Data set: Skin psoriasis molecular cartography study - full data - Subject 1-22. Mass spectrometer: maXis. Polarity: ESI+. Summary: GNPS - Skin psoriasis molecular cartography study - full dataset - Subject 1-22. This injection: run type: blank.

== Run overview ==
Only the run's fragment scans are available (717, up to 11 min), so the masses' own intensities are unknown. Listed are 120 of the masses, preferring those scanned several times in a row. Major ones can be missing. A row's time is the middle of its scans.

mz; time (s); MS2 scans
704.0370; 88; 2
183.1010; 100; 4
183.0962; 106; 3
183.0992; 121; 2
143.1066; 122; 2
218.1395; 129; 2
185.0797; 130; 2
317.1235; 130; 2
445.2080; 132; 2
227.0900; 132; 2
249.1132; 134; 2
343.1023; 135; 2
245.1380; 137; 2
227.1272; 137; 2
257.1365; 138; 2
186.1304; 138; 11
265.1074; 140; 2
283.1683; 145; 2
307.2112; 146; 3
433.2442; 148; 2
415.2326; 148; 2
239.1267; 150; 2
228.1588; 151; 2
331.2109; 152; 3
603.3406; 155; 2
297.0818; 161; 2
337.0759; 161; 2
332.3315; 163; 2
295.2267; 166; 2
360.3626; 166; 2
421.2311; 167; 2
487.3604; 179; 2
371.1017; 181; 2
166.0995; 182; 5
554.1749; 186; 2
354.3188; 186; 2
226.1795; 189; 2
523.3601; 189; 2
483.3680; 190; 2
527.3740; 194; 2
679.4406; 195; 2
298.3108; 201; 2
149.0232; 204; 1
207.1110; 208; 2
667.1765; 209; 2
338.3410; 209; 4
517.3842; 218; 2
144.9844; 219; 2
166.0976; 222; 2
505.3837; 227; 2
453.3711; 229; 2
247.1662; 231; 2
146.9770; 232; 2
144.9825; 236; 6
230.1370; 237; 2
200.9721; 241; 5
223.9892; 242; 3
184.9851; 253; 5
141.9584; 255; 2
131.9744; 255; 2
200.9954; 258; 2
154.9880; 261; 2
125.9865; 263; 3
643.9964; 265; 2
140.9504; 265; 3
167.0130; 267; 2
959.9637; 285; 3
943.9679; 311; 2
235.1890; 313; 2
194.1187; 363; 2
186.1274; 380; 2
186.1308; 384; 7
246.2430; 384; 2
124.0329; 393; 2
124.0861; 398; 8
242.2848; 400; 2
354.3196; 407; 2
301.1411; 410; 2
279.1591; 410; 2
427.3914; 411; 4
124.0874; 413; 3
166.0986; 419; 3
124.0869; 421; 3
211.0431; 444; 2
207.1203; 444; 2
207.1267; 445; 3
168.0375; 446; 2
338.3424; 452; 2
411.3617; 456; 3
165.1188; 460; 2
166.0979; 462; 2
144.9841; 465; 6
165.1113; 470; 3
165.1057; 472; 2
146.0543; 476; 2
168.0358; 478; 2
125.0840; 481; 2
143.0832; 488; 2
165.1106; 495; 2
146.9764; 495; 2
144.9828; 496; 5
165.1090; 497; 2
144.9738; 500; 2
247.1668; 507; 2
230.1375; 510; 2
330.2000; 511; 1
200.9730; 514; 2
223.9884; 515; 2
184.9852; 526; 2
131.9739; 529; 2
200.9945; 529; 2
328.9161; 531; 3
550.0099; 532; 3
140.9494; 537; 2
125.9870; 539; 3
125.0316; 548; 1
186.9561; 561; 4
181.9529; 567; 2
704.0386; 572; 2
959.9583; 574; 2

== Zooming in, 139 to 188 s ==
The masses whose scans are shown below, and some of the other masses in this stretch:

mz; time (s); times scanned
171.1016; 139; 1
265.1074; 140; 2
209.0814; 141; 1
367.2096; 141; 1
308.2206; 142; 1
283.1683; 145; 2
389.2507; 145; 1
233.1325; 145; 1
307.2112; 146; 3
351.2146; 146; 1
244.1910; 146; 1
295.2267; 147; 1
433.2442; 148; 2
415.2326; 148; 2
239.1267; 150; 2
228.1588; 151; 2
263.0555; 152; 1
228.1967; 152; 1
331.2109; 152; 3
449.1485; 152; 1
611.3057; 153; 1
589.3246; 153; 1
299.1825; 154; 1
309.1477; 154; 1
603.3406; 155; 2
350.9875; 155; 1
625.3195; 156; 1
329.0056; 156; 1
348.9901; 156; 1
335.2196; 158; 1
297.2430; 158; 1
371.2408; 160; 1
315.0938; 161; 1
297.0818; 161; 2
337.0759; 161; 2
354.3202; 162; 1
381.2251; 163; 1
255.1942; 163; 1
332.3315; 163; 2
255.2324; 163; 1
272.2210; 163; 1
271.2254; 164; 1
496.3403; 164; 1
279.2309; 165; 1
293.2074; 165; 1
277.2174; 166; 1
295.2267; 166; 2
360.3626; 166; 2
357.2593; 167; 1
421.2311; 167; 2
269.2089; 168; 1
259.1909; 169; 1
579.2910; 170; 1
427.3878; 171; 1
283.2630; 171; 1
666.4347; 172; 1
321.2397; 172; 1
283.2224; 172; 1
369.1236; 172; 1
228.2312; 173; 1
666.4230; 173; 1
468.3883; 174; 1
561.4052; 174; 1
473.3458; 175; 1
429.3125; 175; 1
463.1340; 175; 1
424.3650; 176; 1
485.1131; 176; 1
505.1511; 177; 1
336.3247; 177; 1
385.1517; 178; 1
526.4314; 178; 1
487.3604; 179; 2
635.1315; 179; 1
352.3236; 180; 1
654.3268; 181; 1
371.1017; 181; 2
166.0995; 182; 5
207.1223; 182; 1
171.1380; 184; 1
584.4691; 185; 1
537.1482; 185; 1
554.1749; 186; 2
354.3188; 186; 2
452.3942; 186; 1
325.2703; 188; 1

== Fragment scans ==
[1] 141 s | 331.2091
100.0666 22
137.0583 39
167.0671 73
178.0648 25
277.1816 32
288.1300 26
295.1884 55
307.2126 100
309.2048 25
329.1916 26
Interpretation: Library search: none. Tentative formulas, best first: C15H32NaO6+ 0.14. Mass differences fit 2 H2O to 295.1884.

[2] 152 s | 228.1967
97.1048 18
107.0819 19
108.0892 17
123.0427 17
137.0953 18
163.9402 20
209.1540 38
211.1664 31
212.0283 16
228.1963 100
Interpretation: Tentative composition C13H26NO2+. A better scan would help confirm this.

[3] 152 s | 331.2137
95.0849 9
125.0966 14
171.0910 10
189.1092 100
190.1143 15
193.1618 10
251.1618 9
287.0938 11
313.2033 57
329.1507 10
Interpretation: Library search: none. No formula scored well. Mass differences fit H2O to 313.2033. Fragments with one fitting formula: 125.0966 C8H13O+.

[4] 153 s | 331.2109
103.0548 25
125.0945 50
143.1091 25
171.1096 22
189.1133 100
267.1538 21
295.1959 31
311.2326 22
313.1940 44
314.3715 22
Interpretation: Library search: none. No formula scored well. Fragments with one fitting formula: 103.0548 C8H7+.

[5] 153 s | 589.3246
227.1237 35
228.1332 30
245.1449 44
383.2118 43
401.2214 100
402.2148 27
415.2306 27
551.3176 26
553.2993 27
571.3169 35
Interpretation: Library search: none. No formula scored well. Mass differences fit H2O to 571.3169.

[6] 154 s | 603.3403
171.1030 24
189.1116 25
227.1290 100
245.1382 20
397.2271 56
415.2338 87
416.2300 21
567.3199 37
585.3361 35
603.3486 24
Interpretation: Tentative composition C30H51O12+. A better scan would help confirm this.

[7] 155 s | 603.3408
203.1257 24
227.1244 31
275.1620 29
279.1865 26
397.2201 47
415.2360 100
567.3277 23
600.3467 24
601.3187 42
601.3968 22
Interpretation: Tentative composition C30H51O12+. A better scan would help confirm this. Much of the strong signal is not assigned to this ion.

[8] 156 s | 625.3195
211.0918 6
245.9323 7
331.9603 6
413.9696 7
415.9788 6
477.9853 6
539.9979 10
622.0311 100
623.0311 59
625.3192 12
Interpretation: Tentative composition C30H50NaO12+. Another ion of the same compound would help confirm this. Much of the strong signal is not assigned to this ion.

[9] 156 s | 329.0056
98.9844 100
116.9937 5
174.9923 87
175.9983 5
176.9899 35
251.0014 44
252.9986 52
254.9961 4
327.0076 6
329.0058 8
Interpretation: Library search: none. Tentative formulas, best first: C9H12N2NaO6P2+ 0.08.

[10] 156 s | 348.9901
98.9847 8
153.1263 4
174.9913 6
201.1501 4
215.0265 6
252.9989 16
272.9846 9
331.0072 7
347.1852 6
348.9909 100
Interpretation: Tentative composition C9H18Cl3NaO4P+. Another ion of the same compound would help confirm this.

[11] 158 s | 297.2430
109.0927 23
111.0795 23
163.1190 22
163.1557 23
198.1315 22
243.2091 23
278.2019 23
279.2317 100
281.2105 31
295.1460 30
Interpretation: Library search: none. No formula scored well. Mass differences fit H2O to 279.2317. Fragments with one fitting formula: 163.1557 C6H19N4O+.

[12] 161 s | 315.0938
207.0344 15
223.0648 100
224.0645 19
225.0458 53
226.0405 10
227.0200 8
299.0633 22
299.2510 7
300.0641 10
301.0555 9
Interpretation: Likely siloxane background ion.

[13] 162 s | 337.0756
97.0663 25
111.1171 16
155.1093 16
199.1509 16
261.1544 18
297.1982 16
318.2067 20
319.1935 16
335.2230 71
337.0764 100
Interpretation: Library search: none. No formula scored well. Fragments with one fitting formula: 111.1171 C8H15+.

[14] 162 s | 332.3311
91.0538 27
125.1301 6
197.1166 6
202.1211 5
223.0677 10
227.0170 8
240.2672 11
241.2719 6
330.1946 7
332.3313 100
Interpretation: [M]+ of C23H42N; a weak lead is Benzyl-dimethyl-tetradecylammonium, CCCCCCCCCCCCCC[N+](C)(C)Cc1ccccc1 or something close to it.

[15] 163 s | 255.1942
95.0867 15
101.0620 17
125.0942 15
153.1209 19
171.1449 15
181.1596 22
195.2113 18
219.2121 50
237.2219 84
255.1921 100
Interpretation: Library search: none. No formula scored well.

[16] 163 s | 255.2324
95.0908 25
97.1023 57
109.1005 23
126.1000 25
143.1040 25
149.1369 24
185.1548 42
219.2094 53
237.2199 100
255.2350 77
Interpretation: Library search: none. Tentative formulas, best first: C16H31O2+ 0.89. Fragments with one fitting formula: 97.1023 C7H13+.

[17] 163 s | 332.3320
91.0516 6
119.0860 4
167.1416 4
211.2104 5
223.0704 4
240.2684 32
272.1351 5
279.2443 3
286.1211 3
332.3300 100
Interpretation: [M]+ of C23H42N; a weak lead is Benzyl-dimethyl-tetradecylammonium, CCCCCCCCCCCCCC[N+](C)(C)Cc1ccccc1 or something close to it.

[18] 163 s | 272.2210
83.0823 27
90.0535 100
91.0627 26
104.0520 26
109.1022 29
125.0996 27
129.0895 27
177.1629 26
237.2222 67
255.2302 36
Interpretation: Ion C15H30NO3+, likely [M+H]+ of C15H29NO3; structure open. Much of the strong signal is not assigned to this ion.

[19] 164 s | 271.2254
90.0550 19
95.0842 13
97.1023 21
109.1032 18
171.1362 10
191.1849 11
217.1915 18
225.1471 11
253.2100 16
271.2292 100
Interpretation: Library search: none. No formula scored well.

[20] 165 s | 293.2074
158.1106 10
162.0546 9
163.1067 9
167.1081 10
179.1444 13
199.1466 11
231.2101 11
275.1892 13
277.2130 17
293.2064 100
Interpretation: Composition C16H30NaO3+; not identified further. Another ion of the same compound would help confirm this.

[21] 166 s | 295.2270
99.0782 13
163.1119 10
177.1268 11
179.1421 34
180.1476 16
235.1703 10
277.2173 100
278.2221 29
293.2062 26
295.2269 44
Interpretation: Ion C18H31O3+, likely [M+H]+ of C18H30O3; structure open.

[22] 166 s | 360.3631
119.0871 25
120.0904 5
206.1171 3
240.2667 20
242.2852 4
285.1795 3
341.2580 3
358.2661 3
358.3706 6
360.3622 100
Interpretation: Peaks explained: 242.2852 C16H36N+, 240.2667 C16H34N+. Composition C25H46N+; not identified further.

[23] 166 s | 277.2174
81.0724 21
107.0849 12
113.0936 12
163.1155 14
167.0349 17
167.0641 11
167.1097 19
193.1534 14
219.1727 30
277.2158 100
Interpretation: Tentative composition C18H29O2+.

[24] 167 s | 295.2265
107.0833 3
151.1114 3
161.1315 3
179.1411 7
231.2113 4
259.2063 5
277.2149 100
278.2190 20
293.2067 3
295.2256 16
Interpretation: Fragments: 277.2149 C18H29O2+, 259.2063 C18H27O+. Likely the lipid FA 18:3;O (C18H30O3, [M+H]+).

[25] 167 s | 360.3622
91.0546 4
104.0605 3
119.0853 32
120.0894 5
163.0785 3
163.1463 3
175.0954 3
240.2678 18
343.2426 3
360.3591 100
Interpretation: Composition C25H46N+; not identified further.

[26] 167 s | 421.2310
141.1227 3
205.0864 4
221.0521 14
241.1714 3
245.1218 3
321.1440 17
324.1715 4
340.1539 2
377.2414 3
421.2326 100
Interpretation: Tentatively Tri(butoxyethyl)phosphate, CCCCOCCOP(=O)(OCCOCCCC)OCCOCCCC (C18H39O7P, [M+Na]+).

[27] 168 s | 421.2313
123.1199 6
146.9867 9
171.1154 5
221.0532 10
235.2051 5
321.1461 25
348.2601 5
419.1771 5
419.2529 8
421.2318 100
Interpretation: Composition C18H39NaO7P+; not identified further.

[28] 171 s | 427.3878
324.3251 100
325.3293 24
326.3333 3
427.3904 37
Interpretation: [M+H]+ of C25H50N2O3; a weak lead is carboxymethyl-dimethyl-[3-(octadecanoylamino)propyl]azanium, CCCCCCCCCCCCCCCCCC(=O)NCCC[N+](C)(C)CC(=O)[O-] or something close to it.

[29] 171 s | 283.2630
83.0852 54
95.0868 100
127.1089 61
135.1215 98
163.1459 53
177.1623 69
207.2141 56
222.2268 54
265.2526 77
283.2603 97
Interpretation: Fragment formulas: 265.2526 C18H33O+, 83.0852 C6H11+. Composition C18H35O2+; not identified further. Much of the strong signal is not assigned to this ion.

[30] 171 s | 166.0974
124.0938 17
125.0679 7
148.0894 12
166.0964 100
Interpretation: Tentative composition C8H12N3O+. A better scan would help confirm this.

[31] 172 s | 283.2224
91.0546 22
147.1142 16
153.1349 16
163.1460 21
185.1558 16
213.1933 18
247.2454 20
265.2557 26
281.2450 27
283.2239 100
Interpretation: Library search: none. No formula scored well. Mass differences fit HCl to 247.2454.

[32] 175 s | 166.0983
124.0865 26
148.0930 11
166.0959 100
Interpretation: Tentative composition C8H12N3O+. A better scan would help confirm this.

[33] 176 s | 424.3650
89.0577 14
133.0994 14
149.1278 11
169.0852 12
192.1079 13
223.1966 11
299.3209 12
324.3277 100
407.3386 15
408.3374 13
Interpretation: Composition C22H50NO6+; not identified further. Likely class: Organooxygen compounds. A better scan would help confirm this.

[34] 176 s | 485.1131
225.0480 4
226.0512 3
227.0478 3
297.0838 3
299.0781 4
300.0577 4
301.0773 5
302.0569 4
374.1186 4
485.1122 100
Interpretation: Tentative composition C23H21F3N2NaO3S+. Another ion of the same compound would help confirm this.

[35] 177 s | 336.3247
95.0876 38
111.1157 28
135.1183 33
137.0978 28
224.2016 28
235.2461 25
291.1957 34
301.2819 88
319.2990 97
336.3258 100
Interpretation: Tentative composition C22H42NO+. Much of the strong signal is not assigned to this ion.

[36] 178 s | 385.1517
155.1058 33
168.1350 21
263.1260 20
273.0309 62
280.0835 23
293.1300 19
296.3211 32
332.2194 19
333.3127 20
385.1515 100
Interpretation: Tentative composition C20H27NaO4P+. Another ion of the same compound would help confirm this.

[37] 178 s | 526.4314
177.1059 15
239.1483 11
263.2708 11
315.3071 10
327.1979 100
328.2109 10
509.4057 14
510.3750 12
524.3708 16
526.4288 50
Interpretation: Tentative composition C27H60NO8+. The call may need more than this one scan. Much of the strong signal is not assigned to this ion.

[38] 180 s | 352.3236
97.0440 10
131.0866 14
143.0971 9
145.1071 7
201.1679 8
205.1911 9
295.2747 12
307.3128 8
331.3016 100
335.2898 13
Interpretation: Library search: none. No formula scored well. Fragments with one fitting formula: 145.1071 C5H13N4O+, 131.0866 C10H11+.

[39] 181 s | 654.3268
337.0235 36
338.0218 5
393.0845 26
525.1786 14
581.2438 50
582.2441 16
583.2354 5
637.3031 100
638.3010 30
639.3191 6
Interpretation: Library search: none. No formula scored well. Mass differences fit NH3 to 637.3031.

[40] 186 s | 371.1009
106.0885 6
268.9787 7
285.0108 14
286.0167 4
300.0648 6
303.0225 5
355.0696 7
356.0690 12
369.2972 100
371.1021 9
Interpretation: Likely siloxane background ion. A better scan would help confirm this.

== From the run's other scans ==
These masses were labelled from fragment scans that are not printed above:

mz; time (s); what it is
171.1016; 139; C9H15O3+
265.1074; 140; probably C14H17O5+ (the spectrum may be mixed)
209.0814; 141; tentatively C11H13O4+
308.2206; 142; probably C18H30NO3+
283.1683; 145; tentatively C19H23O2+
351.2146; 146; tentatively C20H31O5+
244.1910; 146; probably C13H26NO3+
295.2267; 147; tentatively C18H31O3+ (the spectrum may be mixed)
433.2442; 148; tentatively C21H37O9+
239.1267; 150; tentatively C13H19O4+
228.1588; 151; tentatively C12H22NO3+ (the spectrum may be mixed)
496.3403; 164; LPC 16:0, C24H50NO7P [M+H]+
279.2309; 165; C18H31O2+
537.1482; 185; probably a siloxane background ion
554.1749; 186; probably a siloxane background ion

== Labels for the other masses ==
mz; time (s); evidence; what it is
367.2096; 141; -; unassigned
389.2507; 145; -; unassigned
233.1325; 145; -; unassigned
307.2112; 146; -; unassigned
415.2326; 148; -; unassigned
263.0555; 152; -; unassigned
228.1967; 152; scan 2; tentatively C13H26NO2+
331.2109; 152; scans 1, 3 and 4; unassigned
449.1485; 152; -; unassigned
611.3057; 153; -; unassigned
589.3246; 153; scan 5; unassigned
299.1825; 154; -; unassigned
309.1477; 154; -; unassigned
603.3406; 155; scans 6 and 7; tentatively C30H51O12+
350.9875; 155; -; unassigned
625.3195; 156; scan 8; tentatively C30H50NaO12+ (the spectrum may be mixed)
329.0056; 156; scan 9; unassigned
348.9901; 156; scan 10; tentatively C9H18Cl3NaO4P+
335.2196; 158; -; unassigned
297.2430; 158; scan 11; unassigned
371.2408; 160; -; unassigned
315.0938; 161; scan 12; probably a siloxane background ion
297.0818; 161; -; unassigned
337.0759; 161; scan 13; unassigned
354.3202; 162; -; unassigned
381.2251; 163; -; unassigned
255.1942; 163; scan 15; unassigned
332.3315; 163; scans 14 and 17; tentatively Benzyl-dimethyl-tetradecylammonium or an isomer, C23H42N [M]+, usually a lab contaminant
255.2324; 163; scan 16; unassigned
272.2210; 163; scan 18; probably C15H29NO3 [M+H]+ (the spectrum may be mixed)
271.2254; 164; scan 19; unassigned
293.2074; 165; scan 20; probably C16H30NaO3+
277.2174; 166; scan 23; tentatively C18H29O2+
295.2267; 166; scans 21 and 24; likely FA 18:3;O, C18H30O3 [M+H]+
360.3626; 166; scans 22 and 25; probably C25H46N+
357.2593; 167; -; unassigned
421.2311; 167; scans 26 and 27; tentatively Tri(butoxyethyl)phosphate, C18H39O7P [M+Na]+, usually a lab contaminant
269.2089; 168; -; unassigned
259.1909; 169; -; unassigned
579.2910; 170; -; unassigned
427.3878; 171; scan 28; tentatively carboxymethyl-dimethyl-[3-(octadecanoylamino)propyl]azanium or an isomer, C25H50N2O3 [M+H]+, usually a lab contaminant
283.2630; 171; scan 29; probably C18H35O2+ (the spectrum may be mixed)
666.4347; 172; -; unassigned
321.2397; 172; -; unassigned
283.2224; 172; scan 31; unassigned
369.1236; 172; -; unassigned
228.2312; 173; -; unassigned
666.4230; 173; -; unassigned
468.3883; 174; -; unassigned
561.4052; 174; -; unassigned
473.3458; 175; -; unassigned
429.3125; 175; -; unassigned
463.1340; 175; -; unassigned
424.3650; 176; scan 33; probably C22H50NO6+
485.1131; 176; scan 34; tentatively C23H21F3N2NaO3S+
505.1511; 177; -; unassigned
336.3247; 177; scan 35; tentatively C22H42NO+ (the spectrum may be mixed)
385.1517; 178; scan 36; tentatively C20H27NaO4P+
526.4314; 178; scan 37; tentatively C27H60NO8+ (the spectrum may be mixed)
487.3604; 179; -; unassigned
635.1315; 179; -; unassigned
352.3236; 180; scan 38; unassigned
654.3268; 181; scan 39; unassigned
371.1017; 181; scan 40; probably a siloxane background ion
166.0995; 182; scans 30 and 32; tentatively C8H12N3O+
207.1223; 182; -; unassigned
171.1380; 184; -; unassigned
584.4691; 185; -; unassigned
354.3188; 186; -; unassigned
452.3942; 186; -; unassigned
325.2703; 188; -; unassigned